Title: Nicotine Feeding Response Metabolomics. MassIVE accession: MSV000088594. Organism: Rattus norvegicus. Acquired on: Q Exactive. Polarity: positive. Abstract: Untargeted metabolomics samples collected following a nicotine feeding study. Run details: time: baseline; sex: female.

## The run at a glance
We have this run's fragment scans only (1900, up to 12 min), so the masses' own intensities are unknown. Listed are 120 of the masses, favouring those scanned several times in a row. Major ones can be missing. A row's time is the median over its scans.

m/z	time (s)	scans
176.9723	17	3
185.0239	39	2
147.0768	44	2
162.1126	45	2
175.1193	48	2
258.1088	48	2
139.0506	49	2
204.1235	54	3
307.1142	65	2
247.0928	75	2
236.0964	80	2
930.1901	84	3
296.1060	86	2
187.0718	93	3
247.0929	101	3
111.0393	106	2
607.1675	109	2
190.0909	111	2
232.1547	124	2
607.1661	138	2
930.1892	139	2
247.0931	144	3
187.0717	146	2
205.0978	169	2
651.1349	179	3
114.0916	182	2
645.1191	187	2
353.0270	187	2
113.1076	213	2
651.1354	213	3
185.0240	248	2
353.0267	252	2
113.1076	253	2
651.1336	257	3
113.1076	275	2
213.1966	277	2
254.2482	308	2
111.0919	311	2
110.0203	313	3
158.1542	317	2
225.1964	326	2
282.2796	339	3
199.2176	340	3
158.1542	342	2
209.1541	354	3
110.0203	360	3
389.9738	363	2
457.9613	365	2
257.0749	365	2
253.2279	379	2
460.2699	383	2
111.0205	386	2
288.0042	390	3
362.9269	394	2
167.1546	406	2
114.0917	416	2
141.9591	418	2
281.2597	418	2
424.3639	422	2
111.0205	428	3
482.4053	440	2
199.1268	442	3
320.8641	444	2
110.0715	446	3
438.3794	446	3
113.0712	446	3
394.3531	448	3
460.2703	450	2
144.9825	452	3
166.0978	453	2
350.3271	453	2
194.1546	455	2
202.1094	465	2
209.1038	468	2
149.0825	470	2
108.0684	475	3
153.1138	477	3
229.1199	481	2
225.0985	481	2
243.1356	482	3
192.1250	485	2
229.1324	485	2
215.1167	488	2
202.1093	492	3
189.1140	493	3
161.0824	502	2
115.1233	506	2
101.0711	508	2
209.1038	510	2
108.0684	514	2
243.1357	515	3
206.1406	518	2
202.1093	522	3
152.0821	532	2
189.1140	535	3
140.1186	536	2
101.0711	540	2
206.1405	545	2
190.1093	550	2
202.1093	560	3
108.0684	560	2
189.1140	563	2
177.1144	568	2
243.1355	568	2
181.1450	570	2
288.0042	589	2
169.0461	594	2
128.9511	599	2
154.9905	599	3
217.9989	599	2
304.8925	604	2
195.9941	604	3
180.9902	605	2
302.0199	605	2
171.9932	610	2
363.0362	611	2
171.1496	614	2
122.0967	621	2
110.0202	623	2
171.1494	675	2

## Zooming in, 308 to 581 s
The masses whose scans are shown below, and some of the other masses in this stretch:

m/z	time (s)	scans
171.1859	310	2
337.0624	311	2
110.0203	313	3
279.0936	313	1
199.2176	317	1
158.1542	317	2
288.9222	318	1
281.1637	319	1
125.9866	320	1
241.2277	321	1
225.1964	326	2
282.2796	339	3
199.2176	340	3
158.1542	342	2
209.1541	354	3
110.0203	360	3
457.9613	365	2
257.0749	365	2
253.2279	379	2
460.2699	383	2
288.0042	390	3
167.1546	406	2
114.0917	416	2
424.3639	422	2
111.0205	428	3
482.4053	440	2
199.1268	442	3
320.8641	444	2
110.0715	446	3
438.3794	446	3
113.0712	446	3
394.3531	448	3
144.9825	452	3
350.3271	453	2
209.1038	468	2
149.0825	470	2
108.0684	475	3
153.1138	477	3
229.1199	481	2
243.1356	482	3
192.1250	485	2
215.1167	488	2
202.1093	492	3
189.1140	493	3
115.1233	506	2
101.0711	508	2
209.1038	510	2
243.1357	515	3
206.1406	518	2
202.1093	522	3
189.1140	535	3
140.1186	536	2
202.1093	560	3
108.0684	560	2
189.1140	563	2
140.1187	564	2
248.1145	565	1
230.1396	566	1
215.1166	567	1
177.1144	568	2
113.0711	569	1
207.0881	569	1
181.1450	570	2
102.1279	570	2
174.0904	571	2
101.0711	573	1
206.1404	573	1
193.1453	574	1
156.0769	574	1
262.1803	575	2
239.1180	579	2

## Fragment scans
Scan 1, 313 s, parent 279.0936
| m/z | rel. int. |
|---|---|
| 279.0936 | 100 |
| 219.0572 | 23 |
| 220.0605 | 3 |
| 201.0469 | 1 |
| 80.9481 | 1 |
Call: Best ion formula, uncertain: C18H16OP+.

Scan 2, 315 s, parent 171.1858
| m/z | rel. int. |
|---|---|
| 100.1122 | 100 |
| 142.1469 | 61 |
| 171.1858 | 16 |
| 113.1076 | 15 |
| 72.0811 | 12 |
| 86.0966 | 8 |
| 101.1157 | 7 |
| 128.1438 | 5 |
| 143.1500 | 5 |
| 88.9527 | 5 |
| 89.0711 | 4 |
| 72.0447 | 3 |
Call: C10H23N2+; most likely C10H22N2 as [M+H]+. No structure assigned.
Fragment ions: 72.0811 = C4H10N+ (loss of C6H13N); 86.0966 = C5H12N+ (loss of C5H11N); 100.1122 = C6H14N+ (loss of C4H9N); 113.1076 = C6H13N2+ (loss of C4H10); 128.1438 = C8H18N+ (loss of C2H5N); 171.1858 = precursor
Structure candidates for C10H22N2 [M+H]+, most likely first: 15% N,N,N',N'-tetraethylethene-1,2-diamine, CCN(C=CN(CC)CC)CC; 85% other

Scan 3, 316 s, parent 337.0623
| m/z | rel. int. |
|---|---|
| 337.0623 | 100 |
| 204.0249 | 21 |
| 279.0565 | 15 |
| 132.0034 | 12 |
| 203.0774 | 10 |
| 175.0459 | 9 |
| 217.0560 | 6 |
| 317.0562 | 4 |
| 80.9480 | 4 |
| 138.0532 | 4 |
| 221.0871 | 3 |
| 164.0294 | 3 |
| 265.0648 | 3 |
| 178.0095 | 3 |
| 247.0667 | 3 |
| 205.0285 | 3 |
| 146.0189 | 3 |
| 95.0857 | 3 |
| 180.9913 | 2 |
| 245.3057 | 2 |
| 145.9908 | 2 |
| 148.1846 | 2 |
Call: Precursor loses HF to 317.0562. By mass alone: 95.0857 C7H11+.

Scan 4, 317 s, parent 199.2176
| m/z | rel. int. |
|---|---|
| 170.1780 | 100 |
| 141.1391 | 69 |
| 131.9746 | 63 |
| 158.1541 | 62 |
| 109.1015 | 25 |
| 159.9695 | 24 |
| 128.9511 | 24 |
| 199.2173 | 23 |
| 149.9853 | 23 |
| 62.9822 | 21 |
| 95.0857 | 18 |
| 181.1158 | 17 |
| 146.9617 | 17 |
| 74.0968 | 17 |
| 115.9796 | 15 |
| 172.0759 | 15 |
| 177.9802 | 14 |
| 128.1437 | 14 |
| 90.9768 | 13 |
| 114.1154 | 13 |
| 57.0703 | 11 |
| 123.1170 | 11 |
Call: By mass alone: 141.1391 C8H17N2+, 128.1437 C8H18N+, 74.0968 C4H12N+, 57.0703 C4H9+.

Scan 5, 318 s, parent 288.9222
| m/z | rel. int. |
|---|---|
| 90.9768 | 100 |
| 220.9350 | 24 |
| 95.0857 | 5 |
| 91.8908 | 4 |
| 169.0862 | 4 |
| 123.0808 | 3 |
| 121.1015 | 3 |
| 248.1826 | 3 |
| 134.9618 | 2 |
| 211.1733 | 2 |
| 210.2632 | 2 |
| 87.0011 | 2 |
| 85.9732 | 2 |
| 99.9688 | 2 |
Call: Reads as inorganic or metal-containing ion. This scan alone may not settle the call.

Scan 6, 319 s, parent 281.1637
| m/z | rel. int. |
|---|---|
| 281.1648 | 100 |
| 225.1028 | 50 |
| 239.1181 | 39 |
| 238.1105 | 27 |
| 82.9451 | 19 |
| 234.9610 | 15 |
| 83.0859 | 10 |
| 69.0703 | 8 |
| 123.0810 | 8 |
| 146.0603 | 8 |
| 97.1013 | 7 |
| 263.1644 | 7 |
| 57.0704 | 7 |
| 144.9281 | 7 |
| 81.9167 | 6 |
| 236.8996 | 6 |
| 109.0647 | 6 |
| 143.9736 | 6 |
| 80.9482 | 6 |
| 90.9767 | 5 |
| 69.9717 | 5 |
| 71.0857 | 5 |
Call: Best ion formula, uncertain: C18H21N2O+.
Fragment ions: 57.0704 = C4H9+; 69.0703 = C5H9+; 71.0857 = C5H11+; 83.0859 = C6H11+; 97.1013 = C7H13+; 109.0647 = C7H9O+; 123.0810 = C8H11O+; 146.0603 = C9H8NO+; 225.1028 = C14H13N2O+ (loss of C4H8); 238.1105 = C15H14N2O+•; 239.1181 = C15H15N2O+ (loss of C3H6); 281.1648 = precursor

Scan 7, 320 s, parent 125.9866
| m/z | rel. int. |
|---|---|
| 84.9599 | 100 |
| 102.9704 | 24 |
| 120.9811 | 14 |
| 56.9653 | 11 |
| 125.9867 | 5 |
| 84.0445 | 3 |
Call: Likely calcium adduct ion: CaC3H4NO2+.

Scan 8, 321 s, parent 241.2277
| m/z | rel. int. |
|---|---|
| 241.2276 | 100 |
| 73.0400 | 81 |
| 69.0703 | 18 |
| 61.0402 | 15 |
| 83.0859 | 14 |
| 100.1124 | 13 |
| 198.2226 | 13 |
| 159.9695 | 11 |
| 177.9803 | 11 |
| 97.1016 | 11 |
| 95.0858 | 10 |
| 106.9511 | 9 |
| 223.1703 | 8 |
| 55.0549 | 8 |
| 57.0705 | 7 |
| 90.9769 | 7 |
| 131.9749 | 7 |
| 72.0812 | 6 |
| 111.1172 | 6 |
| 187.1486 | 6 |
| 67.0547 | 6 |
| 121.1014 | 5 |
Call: Best ion formula, uncertain: C14H29N2O+.
Fragment ions: 55.0549 = C4H7+; 57.0705 = C4H9+; 67.0547 = C5H7+; 69.0703 = C5H9+; 72.0812 = C4H10N+; 73.0400 = C2H5N2O+; 83.0859 = C6H11+; 95.0858 = C7H11+; 97.1016 = C7H13+; 100.1124 = C6H14N+; 111.1172 = C8H15+; 121.1014 = C9H13+; 198.2226 = C13H28N+ (loss of HNCO); 241.2276 = precursor

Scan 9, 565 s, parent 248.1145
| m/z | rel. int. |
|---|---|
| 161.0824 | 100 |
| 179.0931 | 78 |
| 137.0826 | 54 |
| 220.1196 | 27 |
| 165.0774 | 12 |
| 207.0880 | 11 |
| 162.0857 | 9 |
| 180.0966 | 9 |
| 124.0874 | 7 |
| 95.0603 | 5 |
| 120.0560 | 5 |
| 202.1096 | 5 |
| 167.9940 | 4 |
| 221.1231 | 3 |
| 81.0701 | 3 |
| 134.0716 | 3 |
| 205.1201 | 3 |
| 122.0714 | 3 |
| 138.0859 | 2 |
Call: Best ion formula, uncertain: C11H14N5O2+.
Fragment ions: 95.0603 = C5H7N2+; 120.0560 = C6H6N3+; 124.0874 = C6H10N3+; 137.0826 = C6H9N4+; 161.0824 = C8H9N4+ (loss of C3H5NO2); 165.0774 = C7H9N4O+ (loss of C4H5NO); 179.0931 = C8H11N4O+ (loss of C3H3NO); 202.1096 = C10H12N5+ (loss of CH2O2); 207.0880 = C9H11N4O2+ (loss of C2H3N); 220.1196 = C10H14N5O+ (loss of CO)

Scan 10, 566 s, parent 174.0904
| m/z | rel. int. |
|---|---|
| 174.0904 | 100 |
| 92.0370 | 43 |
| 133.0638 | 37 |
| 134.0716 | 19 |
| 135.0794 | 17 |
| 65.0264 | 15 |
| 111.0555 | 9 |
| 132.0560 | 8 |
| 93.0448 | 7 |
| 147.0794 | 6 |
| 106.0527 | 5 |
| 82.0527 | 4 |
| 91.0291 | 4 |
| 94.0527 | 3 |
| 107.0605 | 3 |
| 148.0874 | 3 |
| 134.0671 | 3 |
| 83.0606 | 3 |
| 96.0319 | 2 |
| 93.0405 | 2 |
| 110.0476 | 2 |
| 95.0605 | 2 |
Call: Precursor loses HCN to 147.0794. By mass alone: 134.0716 C7H8N3+, 132.0560 C7H6N3+, 107.0605 C6H7N2+.

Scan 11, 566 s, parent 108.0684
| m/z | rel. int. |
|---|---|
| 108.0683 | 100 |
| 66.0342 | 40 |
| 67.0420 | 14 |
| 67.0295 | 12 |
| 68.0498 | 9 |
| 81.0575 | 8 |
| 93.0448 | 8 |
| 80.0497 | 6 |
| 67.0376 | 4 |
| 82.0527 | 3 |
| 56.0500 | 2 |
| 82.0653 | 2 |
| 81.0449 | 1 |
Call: Precursor loses HCN to 81.0575. By mass alone: 93.0448 C5H5N2+, 80.0497 C5H6N+, 68.0498 C4H6N+, 67.0295 C3H3N2+, 66.0342 C4H4N+.

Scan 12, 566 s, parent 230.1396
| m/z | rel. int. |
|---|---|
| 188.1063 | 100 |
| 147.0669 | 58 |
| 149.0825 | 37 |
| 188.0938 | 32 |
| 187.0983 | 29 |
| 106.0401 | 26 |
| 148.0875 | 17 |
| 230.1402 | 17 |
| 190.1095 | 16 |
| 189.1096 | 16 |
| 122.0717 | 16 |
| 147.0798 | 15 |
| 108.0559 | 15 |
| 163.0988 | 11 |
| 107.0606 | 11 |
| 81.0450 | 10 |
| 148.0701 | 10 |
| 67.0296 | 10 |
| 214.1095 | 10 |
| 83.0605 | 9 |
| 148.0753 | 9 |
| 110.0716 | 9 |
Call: Best ion formula, uncertain: C12H16N5+. This spectrum alone may not be enough to confirm it.
Fragment ions: 67.0296 = C3H3N2+; 81.0450 = C4H5N2+; 83.0605 = C4H7N2+; 106.0401 = C5H4N3+; 107.0606 = C6H7N2+; 108.0559 = C5H6N3+; 110.0716 = C5H8N3+; 122.0717 = C6H8N3+; 147.0669 = C7H7N4+ (loss of C5H9N); 147.0798 = C8H9N3+•; 148.0875 = C8H10N3+ (loss of C4H6N2); 149.0825 = C7H9N4+ (loss of C5H7N); 163.0988 = C8H11N4+ (loss of C4H5N); 187.0983 = C10H11N4+ (loss of C2H5N); 188.0938 = C9H10N5+ (loss of C3H6); 188.1063 = C10H12N4+•; 190.1095 = C9H12N5+ (loss of C3H4); 214.1095 = C11H12N5+ (loss of CH4); 230.1402 = precursor

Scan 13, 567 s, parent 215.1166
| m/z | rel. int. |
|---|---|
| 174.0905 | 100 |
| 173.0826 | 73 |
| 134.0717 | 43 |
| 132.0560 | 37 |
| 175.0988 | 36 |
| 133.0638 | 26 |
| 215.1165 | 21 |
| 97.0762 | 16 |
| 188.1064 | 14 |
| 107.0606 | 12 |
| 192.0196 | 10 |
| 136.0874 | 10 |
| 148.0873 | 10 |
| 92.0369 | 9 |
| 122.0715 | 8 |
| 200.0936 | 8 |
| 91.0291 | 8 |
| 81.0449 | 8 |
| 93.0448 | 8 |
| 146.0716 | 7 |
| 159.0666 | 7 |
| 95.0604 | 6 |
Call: Precursor loses HCN to 188.1064. By mass alone: 173.0826 C9H9N4+, 159.0666 C8H7N4+, 148.0873 C8H10N3+, 146.0716 C8H8N3+, 107.0606 C6H7N2+, 97.0762 C5H9N2+, 95.0604 C5H7N2+, 93.0448 C5H5N2+, 91.0291 C5H3N2+, 81.0449 C4H5N2+.

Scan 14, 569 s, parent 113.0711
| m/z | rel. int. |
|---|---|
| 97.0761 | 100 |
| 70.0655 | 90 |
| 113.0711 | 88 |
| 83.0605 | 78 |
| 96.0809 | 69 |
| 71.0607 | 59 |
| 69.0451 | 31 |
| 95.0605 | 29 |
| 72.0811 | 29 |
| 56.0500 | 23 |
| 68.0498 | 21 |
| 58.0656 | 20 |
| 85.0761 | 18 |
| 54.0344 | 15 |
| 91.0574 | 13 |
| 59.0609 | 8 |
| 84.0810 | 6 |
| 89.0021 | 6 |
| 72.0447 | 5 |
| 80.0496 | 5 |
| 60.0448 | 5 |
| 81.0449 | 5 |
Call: Ion formula C5H9N2O+; adduct and structure open.
Fragment ions: 54.0344 = C3H4N+ (loss of C2H5NO); 56.0500 = C3H6N+ (loss of C2H3NO); 58.0656 = C3H8N+ (loss of C2HNO); 59.0609 = C2H7N2+ (loss of C3H2O); 60.0448 = C2H6NO+ (loss of C3H3N); 68.0498 = C4H6N+ (loss of CH3NO); 69.0451 = C3H5N2+ (loss of C2H4O); 70.0655 = C4H8N+ (loss of HNCO); 71.0607 = C3H7N2+ (loss of C2H2O); 72.0447 = C3H6NO+ (loss of C2H3N); 81.0449 = C4H5N2+ (loss of CH4O); 83.0605 = C4H7N2+ (loss of CH2O); 85.0761 = C4H9N2+ (loss of CO); 95.0605 = C5H7N2+ (loss of H2O); 113.0711 = precursor

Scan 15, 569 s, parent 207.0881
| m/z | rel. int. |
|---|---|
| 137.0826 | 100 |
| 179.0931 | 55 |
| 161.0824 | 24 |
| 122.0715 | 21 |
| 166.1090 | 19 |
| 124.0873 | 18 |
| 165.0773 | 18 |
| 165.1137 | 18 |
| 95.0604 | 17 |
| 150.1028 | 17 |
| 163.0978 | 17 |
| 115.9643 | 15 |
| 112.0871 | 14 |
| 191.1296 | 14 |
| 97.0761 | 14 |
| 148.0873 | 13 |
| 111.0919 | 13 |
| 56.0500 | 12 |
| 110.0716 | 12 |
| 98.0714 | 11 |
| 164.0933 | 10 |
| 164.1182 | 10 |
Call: Best ion formula, uncertain: C9H11N4O2+.
Fragment ions: 56.0500 = C3H6N+; 95.0604 = C5H7N2+; 97.0761 = C5H9N2+; 98.0714 = C4H8N3+; 110.0716 = C5H8N3+ (loss of C4H3NO2); 111.0919 = C6H11N2+ (loss of C3N2O2); 122.0715 = C6H8N3+ (loss of C3H3NO2); 124.0873 = C6H10N3+ (loss of C3HNO2); 137.0826 = C6H9N4+ (loss of C3H2O2); 148.0873 = C8H10N3+ (loss of CHNO2); 161.0824 = C8H9N4+ (loss of CH2O2); 163.0978 = C8H11N4+ (loss of CO2); 165.0773 = C7H9N4O+ (loss of C2H2O); 179.0931 = C8H11N4O+ (loss of CO)

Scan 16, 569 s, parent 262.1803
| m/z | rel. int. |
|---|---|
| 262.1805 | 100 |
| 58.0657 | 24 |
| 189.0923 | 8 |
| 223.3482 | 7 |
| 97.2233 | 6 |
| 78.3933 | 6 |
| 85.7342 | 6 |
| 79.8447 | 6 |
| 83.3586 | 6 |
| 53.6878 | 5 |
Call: Ion formula C16H24NO2+; adduct and structure open.

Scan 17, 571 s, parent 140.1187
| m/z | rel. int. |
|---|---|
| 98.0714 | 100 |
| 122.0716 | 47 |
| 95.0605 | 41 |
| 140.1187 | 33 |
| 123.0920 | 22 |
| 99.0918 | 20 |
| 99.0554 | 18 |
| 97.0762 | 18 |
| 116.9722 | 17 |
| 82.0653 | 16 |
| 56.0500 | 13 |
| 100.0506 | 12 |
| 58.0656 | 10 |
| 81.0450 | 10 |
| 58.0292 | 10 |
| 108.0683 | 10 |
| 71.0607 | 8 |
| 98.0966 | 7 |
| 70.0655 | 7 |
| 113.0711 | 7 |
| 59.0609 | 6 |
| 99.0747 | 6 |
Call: C7H14N3+; most likely C7H13N3 as [M+H]+. No structure assigned.
Fragment ions: 56.0500 = C3H6N+ (loss of C4H8N2); 58.0656 = C3H8N+ (loss of C4H6N2); 59.0609 = C2H7N2+ (loss of C5H7N); 70.0655 = C4H8N+ (loss of C3H6N2); 71.0607 = C3H7N2+ (loss of C4H7N); 81.0450 = C4H5N2+ (loss of C3H9N); 82.0653 = C5H8N+ (loss of C2H6N2); 95.0605 = C5H7N2+ (loss of C2H7N); 97.0762 = C5H9N2+ (loss of C2H5N); 98.0714 = C4H8N3+ (loss of C3H6); 98.0966 = C6H12N+ (loss of CH2N2); 99.0918 = C5H11N2+ (loss of C2H3N); 123.0920 = C7H11N2+ (loss of NH3); 140.1187 = precursor

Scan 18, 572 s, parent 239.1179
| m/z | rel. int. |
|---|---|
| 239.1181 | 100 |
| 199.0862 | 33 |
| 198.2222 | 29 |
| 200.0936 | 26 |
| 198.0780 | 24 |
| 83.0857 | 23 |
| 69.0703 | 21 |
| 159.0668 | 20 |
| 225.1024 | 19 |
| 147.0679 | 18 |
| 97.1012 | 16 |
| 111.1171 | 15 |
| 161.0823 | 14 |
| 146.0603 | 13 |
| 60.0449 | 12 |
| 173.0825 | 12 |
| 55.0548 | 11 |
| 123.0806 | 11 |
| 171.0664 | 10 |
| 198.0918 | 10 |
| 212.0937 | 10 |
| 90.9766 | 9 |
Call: Best ion formula, uncertain: C15H15N2O+. This spectrum alone may not be enough to confirm it.

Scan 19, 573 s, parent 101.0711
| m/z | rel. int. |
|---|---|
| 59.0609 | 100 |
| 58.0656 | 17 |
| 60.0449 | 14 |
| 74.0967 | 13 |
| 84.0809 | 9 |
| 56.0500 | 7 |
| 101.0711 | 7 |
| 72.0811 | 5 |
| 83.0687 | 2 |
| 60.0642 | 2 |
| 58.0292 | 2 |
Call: C4H9N2O+; most likely C4H8N2O as [M+H]+. No structure assigned.
Fragment ions: 56.0500 = C3H6N+ (loss of CH3NO); 58.0656 = C3H8N+ (loss of HNCO); 59.0609 = C2H7N2+ (loss of C2H2O); 60.0449 = C2H6NO+ (loss of C2H3N); 101.0711 = precursor

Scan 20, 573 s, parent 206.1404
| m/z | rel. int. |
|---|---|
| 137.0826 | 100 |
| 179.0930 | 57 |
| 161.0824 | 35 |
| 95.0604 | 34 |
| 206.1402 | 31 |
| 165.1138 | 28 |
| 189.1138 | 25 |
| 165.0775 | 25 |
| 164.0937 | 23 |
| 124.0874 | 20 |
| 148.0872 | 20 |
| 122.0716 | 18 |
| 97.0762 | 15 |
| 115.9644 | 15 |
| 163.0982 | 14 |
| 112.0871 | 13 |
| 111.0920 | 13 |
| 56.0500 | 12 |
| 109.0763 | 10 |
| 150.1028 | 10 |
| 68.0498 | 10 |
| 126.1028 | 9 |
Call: Best ion formula, uncertain: C10H16N5+.
Fragment ions: 56.0500 = C3H6N+; 68.0498 = C4H6N+; 95.0604 = C5H7N2+; 97.0762 = C5H9N2+; 109.0763 = C6H9N2+ (loss of C4H7N3); 111.0920 = C6H11N2+ (loss of C4H5N3); 112.0871 = C5H10N3+ (loss of C5H6N2); 122.0716 = C6H8N3+ (loss of C4H8N2); 124.0874 = C6H10N3+ (loss of C4H6N2); 126.1028 = C6H12N3+ (loss of C4H4N2); 137.0826 = C6H9N4+ (loss of C4H7N); 148.0872 = C8H10N3+ (loss of C2H6N2); 150.1028 = C8H12N3+ (loss of C2H4N2); 161.0824 = C8H9N4+ (loss of C2H7N); 163.0982 = C8H11N4+ (loss of C2H5N); 164.0937 = C7H10N5+ (loss of C3H6); 165.1138 = C8H13N4+ (loss of C2H3N); 189.1138 = C10H13N4+ (loss of NH3); 206.1402 = precursor

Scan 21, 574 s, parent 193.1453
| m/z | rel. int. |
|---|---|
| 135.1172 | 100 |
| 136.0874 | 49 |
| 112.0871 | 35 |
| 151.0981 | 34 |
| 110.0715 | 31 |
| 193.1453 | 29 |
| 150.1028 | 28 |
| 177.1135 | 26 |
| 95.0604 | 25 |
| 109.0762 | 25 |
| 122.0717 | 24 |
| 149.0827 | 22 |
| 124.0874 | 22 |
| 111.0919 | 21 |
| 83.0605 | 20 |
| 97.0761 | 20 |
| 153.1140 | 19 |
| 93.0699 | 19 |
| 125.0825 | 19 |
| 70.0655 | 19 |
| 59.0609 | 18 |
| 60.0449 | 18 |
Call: Best ion formula, uncertain: C10H17N4+. This spectrum alone may not be enough to confirm it.
Fragment ions: 59.0609 = C2H7N2+; 70.0655 = C4H8N+; 83.0605 = C4H7N2+; 93.0699 = C7H9+; 95.0604 = C5H7N2+ (loss of C5H10N2); 97.0761 = C5H9N2+ (loss of C5H8N2); 109.0762 = C6H9N2+ (loss of C4H8N2); 110.0715 = C5H8N3+ (loss of C5H9N); 111.0919 = C6H11N2+ (loss of C4H6N2); 112.0871 = C5H10N3+ (loss of C5H7N); 122.0717 = C6H8N3+ (loss of C4H9N); 124.0874 = C6H10N3+ (loss of C4H7N); 125.0825 = C5H9N4+ (loss of C5H8); 136.0874 = C7H10N3+ (loss of C3H7N); 149.0827 = C7H9N4+ (loss of C3H8); 150.1028 = C8H12N3+ (loss of C2H5N); 151.0981 = C7H11N4+ (loss of C3H6); 153.1140 = C7H13N4+ (loss of C3H4); 193.1453 = precursor

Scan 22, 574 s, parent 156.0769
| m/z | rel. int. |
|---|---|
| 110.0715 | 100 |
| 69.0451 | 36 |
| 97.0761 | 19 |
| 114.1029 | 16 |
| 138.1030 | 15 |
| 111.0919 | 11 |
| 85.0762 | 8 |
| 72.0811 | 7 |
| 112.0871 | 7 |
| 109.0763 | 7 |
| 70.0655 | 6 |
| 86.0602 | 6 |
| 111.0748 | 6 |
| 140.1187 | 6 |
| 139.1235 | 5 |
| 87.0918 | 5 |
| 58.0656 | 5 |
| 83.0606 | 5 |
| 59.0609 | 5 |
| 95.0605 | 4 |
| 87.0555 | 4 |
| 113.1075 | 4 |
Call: Tentatively histidine, NC(Cc1c[nH]cn1)C(=O)O (C6H9N3O2, [M+H]+).
Fragment ions: 58.0656 = C3H8N+ (loss of C3H2N2O2); 59.0609 = C2H7N2+ (loss of C4H3NO2); 69.0451 = C3H5N2+ (loss of C3H5NO2); 70.0655 = C4H8N+ (loss of C2H2N2O2); 72.0811 = C4H10N+ (loss of C2N2O2); 83.0606 = C4H7N2+ (loss of C2H3NO2); 85.0762 = C4H9N2+ (loss of C2HNO2); 86.0602 = C4H8NO+ (loss of C2H2N2O); 87.0555 = C3H7N2O+ (loss of C3H3NO); 95.0605 = C5H7N2+ (loss of CH3NO2); 97.0761 = C5H9N2+ (loss of CHNO2); 110.0715 = C5H8N3+ (loss of CH2O2); 112.0871 = C5H10N3+ (loss of CO2)
Structure candidates for C6H9N3O2 [M+H]+, most likely first: 63% histidine, NC(Cc1c[nH]cn1)C(=O)O; 37% other

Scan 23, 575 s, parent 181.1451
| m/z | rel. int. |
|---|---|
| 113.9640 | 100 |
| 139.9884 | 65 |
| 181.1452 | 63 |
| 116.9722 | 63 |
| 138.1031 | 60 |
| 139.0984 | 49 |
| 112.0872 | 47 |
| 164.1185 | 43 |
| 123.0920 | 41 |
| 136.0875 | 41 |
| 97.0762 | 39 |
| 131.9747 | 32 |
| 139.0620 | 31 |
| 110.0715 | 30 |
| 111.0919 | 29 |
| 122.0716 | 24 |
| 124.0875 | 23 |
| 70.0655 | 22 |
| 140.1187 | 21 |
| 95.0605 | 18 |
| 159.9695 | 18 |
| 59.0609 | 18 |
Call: Ion formula C9H17N4+; adduct and structure open. This scan alone may not settle the call.
Fragment ions: 59.0609 = C2H7N2+; 70.0655 = C4H8N+; 95.0605 = C5H7N2+ (loss of C4H10N2); 97.0762 = C5H9N2+ (loss of C4H8N2); 110.0715 = C5H8N3+ (loss of C4H9N); 111.0919 = C6H11N2+ (loss of C3H6N2); 112.0872 = C5H10N3+ (loss of C4H7N); 122.0716 = C6H8N3+ (loss of C3H9N); 123.0920 = C7H11N2+ (loss of C2H6N2); 124.0875 = C6H10N3+ (loss of C3H7N); 136.0875 = C7H10N3+ (loss of C2H7N); 138.1031 = C7H12N3+ (loss of C2H5N); 139.0984 = C6H11N4+ (loss of C3H6); 140.1187 = C7H14N3+ (loss of C2H3N); 164.1185 = C9H14N3+ (loss of NH3); 181.1452 = precursor

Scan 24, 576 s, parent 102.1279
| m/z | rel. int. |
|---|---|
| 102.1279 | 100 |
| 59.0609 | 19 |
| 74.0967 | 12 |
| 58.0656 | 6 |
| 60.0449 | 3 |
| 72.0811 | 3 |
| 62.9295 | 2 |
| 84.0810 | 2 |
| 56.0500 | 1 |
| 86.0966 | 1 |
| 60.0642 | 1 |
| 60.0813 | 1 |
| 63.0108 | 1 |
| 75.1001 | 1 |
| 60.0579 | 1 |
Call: Ion formula C6H16N+; adduct and structure open.

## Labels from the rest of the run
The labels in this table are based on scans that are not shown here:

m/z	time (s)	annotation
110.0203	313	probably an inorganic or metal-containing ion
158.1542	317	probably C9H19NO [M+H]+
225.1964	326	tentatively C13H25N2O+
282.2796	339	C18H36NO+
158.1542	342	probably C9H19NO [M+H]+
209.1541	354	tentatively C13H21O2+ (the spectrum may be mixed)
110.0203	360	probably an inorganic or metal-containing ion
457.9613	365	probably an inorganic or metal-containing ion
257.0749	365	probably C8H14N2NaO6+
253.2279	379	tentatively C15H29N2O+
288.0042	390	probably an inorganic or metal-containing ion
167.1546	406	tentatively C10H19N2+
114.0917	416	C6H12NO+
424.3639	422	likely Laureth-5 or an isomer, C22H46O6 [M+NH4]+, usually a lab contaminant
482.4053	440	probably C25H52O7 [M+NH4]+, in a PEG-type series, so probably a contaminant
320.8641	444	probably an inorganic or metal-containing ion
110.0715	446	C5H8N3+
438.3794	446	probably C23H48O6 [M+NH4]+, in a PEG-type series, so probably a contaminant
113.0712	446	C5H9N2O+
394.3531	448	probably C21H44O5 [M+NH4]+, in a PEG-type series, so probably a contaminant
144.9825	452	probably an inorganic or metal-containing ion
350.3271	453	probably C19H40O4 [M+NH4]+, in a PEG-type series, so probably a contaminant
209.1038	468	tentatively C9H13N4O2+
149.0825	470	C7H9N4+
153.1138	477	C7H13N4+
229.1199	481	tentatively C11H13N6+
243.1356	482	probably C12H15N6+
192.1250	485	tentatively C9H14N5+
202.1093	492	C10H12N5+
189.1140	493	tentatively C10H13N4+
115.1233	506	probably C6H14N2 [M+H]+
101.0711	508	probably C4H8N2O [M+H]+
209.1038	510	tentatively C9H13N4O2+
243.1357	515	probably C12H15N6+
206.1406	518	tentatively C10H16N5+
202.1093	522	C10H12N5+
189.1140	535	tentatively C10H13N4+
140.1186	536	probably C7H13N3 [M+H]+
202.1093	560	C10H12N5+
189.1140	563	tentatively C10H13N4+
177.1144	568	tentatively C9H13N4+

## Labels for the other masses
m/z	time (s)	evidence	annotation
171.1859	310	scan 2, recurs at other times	probably C10H22N2 [M+H]+ (perhaps background, or a peak's tail)
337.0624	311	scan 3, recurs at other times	unassigned (perhaps background, or a peak's tail)
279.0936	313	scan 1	tentatively C18H16OP+
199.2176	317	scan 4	unassigned
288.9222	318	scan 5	probably an inorganic or metal-containing ion
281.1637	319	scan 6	tentatively C18H21N2O+
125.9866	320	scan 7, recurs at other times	probably a calcium adduct ion (perhaps background, or a peak's tail)
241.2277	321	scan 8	tentatively C14H29N2O+
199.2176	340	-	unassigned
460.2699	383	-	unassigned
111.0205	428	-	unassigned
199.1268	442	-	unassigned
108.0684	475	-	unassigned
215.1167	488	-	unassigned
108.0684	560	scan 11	unassigned
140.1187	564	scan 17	probably C7H13N3 [M+H]+
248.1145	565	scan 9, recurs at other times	tentatively C11H14N5O2+ (perhaps background, or a peak's tail)
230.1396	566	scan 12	tentatively C12H16N5+
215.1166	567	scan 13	unassigned
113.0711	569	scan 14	C5H9N2O+
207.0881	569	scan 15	tentatively C9H11N4O2+
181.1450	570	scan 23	probably C9H17N4+
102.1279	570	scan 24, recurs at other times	probably C6H16N+ (perhaps background, or a peak's tail)
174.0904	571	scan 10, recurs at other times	unassigned (perhaps background, or a peak's tail)
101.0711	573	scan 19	probably C4H8N2O [M+H]+
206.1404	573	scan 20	tentatively C10H16N5+
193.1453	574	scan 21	tentatively C10H17N4+
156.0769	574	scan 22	tentatively histidine, C6H9N3O2 [M+H]+
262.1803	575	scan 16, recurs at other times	probably C16H24NO2+ (perhaps background, or a peak's tail)
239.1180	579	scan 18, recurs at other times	tentatively C15H15N2O+ (perhaps background, or a peak's tail)